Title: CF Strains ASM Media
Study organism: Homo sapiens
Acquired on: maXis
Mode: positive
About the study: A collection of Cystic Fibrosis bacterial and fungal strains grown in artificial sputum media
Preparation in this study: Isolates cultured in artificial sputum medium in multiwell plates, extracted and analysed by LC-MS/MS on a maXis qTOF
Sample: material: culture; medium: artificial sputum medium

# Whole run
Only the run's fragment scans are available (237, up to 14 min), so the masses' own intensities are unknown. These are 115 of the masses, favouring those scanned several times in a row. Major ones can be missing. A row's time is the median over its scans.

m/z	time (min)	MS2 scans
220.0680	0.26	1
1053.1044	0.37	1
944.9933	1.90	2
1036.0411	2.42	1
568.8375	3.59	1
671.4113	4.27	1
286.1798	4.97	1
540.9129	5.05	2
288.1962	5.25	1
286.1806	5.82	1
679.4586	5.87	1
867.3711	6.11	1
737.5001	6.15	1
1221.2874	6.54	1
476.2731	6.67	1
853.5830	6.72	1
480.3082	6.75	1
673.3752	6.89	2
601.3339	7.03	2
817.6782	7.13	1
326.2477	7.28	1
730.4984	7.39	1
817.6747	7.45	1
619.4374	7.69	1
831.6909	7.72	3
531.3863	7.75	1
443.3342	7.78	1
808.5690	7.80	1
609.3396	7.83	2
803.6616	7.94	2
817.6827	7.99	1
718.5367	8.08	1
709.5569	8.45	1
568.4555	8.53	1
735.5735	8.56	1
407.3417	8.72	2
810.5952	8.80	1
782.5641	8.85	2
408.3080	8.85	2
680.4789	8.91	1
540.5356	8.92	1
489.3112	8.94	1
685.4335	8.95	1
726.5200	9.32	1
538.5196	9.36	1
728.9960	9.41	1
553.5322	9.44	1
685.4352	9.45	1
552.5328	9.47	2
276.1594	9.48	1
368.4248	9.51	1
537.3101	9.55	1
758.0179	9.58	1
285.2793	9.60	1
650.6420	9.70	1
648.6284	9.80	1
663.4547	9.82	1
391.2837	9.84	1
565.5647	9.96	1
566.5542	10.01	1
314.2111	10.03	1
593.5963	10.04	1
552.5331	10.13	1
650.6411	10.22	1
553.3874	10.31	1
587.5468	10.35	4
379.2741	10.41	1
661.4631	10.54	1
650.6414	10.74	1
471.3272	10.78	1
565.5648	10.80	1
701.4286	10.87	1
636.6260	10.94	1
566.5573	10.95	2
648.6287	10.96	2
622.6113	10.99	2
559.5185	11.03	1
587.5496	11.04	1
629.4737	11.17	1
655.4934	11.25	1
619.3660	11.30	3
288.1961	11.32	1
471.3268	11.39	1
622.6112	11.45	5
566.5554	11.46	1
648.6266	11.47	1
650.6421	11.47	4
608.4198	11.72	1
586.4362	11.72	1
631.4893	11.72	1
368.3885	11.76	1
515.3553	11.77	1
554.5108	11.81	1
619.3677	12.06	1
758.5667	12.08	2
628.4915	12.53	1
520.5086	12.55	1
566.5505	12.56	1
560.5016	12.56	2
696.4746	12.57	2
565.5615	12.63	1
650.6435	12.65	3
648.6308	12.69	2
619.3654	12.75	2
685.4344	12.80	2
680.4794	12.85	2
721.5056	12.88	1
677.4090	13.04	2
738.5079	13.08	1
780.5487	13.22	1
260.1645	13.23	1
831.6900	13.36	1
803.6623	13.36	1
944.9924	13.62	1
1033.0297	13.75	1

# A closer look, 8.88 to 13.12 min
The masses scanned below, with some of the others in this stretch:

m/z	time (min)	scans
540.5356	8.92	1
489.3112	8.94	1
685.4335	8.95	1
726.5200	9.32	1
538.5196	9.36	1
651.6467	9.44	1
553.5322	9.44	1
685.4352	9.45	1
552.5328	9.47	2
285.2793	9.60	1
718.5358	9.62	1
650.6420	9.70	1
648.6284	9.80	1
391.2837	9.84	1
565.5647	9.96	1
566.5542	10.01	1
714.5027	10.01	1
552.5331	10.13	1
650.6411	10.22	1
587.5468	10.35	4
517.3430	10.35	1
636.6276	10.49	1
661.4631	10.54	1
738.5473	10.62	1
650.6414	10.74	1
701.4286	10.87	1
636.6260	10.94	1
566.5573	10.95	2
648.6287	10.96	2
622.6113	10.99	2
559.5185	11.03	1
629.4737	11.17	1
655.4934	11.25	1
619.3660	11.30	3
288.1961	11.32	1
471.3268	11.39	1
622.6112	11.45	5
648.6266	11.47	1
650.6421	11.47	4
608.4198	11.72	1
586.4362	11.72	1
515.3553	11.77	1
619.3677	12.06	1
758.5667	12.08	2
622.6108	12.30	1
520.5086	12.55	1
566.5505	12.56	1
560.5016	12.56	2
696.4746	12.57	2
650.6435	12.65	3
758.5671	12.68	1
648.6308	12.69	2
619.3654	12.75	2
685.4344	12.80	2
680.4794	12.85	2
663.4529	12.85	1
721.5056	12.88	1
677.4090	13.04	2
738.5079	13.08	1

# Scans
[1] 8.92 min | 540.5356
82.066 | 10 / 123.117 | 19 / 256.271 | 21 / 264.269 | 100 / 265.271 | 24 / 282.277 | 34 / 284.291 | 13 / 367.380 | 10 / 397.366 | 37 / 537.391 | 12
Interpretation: The ion is C34H70NO3+. (p = 0.94).
Annotated peaks:
397.366: C25H49O3+
282.277: C18H36NO+
264.269: C18H34N+
123.117: C9H15+
82.066: C5H8N+

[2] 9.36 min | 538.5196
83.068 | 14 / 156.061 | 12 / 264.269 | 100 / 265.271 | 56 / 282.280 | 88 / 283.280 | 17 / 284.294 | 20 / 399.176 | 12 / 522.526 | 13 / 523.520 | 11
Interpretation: [M+H]+ of Cer 18:1;O2/16:0, C34H67NO3 (rule-based lipid annotation).
Annotated peaks:
284.294: C18H38NO+
282.280: C18H36NO+
264.269: C18H34N+

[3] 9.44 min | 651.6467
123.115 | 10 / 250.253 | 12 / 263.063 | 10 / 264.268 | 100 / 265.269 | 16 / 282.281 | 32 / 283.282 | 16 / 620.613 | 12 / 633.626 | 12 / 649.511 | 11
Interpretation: A weak lead: Cer 42:1;O2, C42H83NO3, [M+H]+. What was isolated is the M+1 isotope of that ion. (p = 0.56)

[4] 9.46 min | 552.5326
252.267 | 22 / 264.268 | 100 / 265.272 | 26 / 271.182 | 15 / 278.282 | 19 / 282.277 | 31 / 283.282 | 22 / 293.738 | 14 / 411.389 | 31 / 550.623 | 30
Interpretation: Level 3: Cer 18:1;O2/17:0 | C35H69NO3 | [M+H]+.
Annotated peaks:
282.277: C18H36NO+
278.282: C19H36N+
264.268: C18H34N+
252.267: C17H34N+

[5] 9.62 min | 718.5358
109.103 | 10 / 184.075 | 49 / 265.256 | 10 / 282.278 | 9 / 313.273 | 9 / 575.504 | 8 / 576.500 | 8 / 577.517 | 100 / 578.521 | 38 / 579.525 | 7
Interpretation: The ion is C39H77NO8P+. (p = 1.00).
Annotated peaks:
577.517: C37H69O4+
576.500: C36H66NO4+
575.504: C37H67O4+
313.273: C19H37O3+
282.278: C18H36NO+

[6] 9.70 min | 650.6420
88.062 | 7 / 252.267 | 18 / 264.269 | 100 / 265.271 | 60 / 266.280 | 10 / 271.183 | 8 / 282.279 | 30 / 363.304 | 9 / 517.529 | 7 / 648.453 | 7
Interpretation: The fragments point to ceramide: Cer 18:1;O2/24:0, C42H83NO3, [M+H]+.
Annotated peaks:
282.279: C18H36NO+
264.269: C18H34N+
252.267: C17H34N+

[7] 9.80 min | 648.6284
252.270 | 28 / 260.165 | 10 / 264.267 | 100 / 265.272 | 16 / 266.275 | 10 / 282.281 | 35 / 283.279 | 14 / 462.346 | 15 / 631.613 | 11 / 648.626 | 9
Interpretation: ceramide; Cer 18:1;O2/24:1; C42H81NO3; [M+H]+. Double-bond positions are not determined.
Annotated peaks:
648.626: C42H82NO3+ (precursor)
282.281: C18H36NO+
264.267: C18H34N+
252.270: C17H34N+

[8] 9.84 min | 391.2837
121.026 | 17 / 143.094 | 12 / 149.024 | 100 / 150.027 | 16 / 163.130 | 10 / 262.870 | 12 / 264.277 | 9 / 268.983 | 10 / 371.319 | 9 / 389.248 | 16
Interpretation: Ion C24H39O4+, likely [M+H]+ of C24H38O4; structure open. (p = 0.71).
Annotated peaks:
149.024: C8H5O3+

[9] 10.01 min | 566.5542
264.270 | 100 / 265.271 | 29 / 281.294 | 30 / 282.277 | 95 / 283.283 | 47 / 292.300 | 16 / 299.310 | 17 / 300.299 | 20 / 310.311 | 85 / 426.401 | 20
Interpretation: Fragments are those of a ceramide. Mass fits Cer 18:1;O2/18:0, C36H71NO3, as [M+H]+.
Annotated peaks:
310.311: C20H40NO+
292.300: C20H38N+
282.277: C18H36NO+
264.270: C18H34N+

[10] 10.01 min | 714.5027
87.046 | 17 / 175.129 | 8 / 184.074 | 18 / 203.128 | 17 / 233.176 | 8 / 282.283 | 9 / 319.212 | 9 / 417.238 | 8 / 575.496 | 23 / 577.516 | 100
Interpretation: Probably PE 32:0, C37H74NO8P, as [M+Na]+. Another ion of the same compound would help confirm this. (p = 0.73).
Annotated peaks:
577.516: C35H70NaO4+
233.176: C12H25O4+
203.128: C10H19O4+

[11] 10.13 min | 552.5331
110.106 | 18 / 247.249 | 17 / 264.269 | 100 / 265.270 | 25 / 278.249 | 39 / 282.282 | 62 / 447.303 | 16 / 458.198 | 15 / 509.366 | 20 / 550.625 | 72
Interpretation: Level 3: Cer 18:1;O2/17:0 | C35H69NO3 | [M+H]+.
Annotated peaks:
278.249: C18H32NO+
264.269: C18H34N+

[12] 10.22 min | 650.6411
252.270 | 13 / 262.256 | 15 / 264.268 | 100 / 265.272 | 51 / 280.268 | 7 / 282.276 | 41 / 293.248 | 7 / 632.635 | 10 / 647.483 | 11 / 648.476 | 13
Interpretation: Level 3: Cer 18:1;O2/24:0 | C42H83NO3 | [M+H]+.
Annotated peaks:
632.635: C42H82NO2+ (loss of H2O)
293.248: C19H33O2+
264.268: C18H34N+
252.270: C17H34N+

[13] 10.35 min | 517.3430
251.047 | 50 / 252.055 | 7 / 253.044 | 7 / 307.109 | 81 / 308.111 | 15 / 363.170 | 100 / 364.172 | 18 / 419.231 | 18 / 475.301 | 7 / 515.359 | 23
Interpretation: Ion C31H50O4P+, likely [M+H]+ of C31H49O4P; structure open. (p = 0.91).
Possible structures for C31H49O4P [M+H]+ (probability):
0.14 CC(C)OP(=O)(Oc1ccc(C(C)(C)C)cc1C(C)(C)C)Oc1ccc(C(C)(C)C)cc1C(C)(C)C (in silico)
0.06 CCCOP(=O)(Oc1ccc(C(C)(C)C)cc1C(C)(C)C)Oc1ccc(C(C)(C)C)cc1C(C)(C)C (in silico)
0.80 other
Annotated peaks:
475.301: C28H44O4P+ (loss of C3H6)
419.231: C24H36O4P+ (loss of C7H14)
363.170: C20H28O4P+
307.109: C16H20O4P+
251.047: C12H12O4P+

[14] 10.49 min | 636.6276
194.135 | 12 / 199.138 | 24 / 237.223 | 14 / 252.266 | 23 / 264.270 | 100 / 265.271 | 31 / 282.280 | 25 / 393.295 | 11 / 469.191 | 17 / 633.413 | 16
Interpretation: The fragments point to ceramide: Cer 18:1;O2/23:0, C41H81NO3, [M+H]+.
Annotated peaks:
282.280: C18H36NO+
264.270: C18H34N+
237.223: C16H29O+

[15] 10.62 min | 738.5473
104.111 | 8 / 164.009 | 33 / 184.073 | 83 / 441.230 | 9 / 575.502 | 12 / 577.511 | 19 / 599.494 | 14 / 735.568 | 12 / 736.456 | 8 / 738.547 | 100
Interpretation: Level 3: PC O-34:5 | C42H76NO7P | [M+H]+. Only the total of carbons and double bonds is known.
Annotated peaks:
738.547: C42H77NO7P+ (precursor)
575.502: C37H67O4+
184.073: C5H15NO4P+

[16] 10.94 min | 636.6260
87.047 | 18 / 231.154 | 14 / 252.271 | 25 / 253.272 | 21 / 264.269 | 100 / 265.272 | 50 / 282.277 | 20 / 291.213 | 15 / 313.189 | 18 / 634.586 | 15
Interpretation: Lipid: Cer 18:1;O2/23:0 (C41H81NO3, [M+H]+).
Annotated peaks:
282.277: C18H36NO+
264.269: C18H34N+

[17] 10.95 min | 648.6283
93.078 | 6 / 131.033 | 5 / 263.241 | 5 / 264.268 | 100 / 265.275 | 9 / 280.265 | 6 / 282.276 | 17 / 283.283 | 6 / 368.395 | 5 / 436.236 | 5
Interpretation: Lipid: Cer 18:1;O2/24:1 (C42H81NO3, [M+H]+). Double-bond positions are not determined.
Annotated peaks:
280.265: C18H34NO+
264.268: C18H34N+

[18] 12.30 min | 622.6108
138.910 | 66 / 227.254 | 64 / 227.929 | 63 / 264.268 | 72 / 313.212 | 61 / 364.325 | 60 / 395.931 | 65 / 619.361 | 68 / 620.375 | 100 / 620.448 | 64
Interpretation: [M+H]+ of Cer 40:1;O2, C40H79NO3 (rule-based lipid annotation). Sum composition; the individual chains are not resolved.
Annotated peaks:
264.268: C18H34N+

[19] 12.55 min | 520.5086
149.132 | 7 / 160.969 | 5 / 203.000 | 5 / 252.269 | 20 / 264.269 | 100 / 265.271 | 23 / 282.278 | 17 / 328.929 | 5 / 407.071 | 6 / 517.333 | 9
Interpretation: [M+H-H2O]+ of Cer 18:1;O2/16:0, C34H67NO3 (rule-based lipid annotation).
Annotated peaks:
282.278: C18H36NO+
264.269: C18H34N+
252.269: C17H34N+
149.132: C11H17+

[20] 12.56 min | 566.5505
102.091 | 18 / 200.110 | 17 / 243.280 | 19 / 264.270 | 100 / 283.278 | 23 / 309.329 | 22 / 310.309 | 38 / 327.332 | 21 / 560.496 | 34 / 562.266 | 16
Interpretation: ceramide; Cer 18:1;O2/18:0; C36H71NO3; [M+H]+. Double-bond positions are not determined.
Annotated peaks:
310.309: C20H40NO+
264.270: C18H34N+
102.091: C5H12NO+

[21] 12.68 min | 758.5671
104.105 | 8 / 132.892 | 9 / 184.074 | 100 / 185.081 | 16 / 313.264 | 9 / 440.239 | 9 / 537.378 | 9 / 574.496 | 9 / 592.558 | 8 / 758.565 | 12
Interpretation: Lipid PC 34:2 (C42H80NO8P, [M+H]+); chains and positions are not fixed. (p = 0.99).
Annotated peaks:
758.565: C42H81NO8P+ (precursor)
440.239: C19H39NO8P+
185.081: C9H13O4+

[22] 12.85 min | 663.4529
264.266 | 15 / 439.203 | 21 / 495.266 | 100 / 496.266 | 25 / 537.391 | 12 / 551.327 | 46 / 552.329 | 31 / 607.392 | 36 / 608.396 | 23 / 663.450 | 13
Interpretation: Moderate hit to Tris(2,4-di-tert-butylphenyl)phosphate, CC(C)(C)c1ccc(OP(=O)(Oc2ccc(C(C)(C)C)cc2C(C)(C)C)Oc2ccc(C(C)(C)C)cc2C(C)(C)C)c(C(C)(C)C)c1; C42H63O4P as [M+H]+. The formula is firmer than the structure.
Annotated peaks:
607.392: C38H56O4P+ (loss of C4H8)
551.327: C34H48O4P+
495.266: C30H40O4P+
439.203: C26H32O4P+

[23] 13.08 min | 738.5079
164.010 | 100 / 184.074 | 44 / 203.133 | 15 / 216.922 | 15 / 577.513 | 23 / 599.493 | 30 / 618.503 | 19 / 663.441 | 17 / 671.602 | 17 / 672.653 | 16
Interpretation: Tentative composition C39H74NNaO8P+. This scan alone may not settle the call. (p = 0.60).
Annotated peaks:
663.441: C36H65NaO7P+ (loss of C3H9NO)

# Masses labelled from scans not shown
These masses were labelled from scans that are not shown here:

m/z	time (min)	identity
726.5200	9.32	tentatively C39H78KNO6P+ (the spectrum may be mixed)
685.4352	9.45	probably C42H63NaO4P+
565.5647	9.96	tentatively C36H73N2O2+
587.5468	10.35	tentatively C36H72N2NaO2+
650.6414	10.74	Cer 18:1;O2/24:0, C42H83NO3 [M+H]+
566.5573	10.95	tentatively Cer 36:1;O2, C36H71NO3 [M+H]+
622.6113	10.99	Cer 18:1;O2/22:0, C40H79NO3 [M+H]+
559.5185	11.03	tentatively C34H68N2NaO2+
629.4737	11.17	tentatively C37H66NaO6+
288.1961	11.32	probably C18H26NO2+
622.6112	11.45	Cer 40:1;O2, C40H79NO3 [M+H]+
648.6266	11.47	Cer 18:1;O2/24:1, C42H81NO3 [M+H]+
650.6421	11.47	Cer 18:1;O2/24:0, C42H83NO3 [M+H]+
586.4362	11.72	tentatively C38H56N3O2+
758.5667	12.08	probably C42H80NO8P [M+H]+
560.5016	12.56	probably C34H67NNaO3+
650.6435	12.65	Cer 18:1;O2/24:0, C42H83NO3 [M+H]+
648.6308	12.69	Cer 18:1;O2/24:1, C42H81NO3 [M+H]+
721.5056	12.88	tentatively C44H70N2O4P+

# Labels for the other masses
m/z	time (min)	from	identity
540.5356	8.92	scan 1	C34H70NO3+
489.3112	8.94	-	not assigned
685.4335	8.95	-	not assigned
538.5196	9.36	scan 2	Cer 18:1;O2/16:0, C34H67NO3 [M+H]+
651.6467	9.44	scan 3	perhaps an isotope peak of C42H84NO3+
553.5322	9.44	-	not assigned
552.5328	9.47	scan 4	Cer 18:1;O2/17:0, C35H69NO3 [M+H]+
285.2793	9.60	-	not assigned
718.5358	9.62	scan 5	C39H77NO8P+
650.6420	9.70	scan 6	Cer 18:1;O2/24:0, C42H83NO3 [M+H]+
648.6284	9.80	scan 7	Cer 18:1;O2/24:1, C42H81NO3 [M+H]+
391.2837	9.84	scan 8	probably C24H38O4 [M+H]+
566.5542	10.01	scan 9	Cer 18:1;O2/18:0, C36H71NO3 [M+H]+
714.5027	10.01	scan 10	likely PE 32:0, C37H74NO8P [M+Na]+
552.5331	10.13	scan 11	Cer 18:1;O2/17:0, C35H69NO3 [M+H]+
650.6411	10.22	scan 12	Cer 18:1;O2/24:0, C42H83NO3 [M+H]+
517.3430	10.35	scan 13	probably C31H49O4P [M+H]+
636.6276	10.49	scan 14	Cer 18:1;O2/23:0, C41H81NO3 [M+H]+
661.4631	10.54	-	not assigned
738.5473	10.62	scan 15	PC O-34:5, C42H76NO7P [M+H]+
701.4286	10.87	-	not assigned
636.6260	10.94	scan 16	Cer 18:1;O2/23:0, C41H81NO3 [M+H]+
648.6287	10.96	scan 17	Cer 18:1;O2/24:1, C42H81NO3 [M+H]+
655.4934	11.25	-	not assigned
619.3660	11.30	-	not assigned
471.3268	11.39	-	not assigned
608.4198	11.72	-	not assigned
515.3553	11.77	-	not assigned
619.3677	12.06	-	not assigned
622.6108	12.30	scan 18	Cer 40:1;O2, C40H79NO3 [M+H]+
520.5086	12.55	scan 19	Cer 18:1;O2/16:0, C34H67NO3 [M+H-H2O]+
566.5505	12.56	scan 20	Cer 18:1;O2/18:0, C36H71NO3 [M+H]+
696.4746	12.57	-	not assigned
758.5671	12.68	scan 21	PC 34:2, C42H80NO8P [M+H]+
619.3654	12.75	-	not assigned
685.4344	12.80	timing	probably [M+Na]+ of the molecule that gives 663.4529 (tentatively Tris(2,4-di-tert-butylphenyl)phosphate or an isomer), usually a lab contaminant
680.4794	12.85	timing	probably [M+NH4]+ of the molecule that gives 663.4529 (tentatively Tris(2,4-di-tert-butylphenyl)phosphate or an isomer), usually a lab contaminant
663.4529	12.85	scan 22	tentatively Tris(2,4-di-tert-butylphenyl)phosphate or an isomer, C42H63O4P [M+H]+, usually a lab contaminant
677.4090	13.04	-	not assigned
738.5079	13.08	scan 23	tentatively C39H74NNaO8P+

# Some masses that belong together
- At 12.85 min, 3 masses probably come from one molecule, tentatively Tris(2,4-di-tert-butylphenyl)phosphate or an isomer (C42H63O4P), usually a lab contaminant: 663.4529 [M+H]+, 685.4344 [M+Na]+ and 680.4794 [M+NH4]+.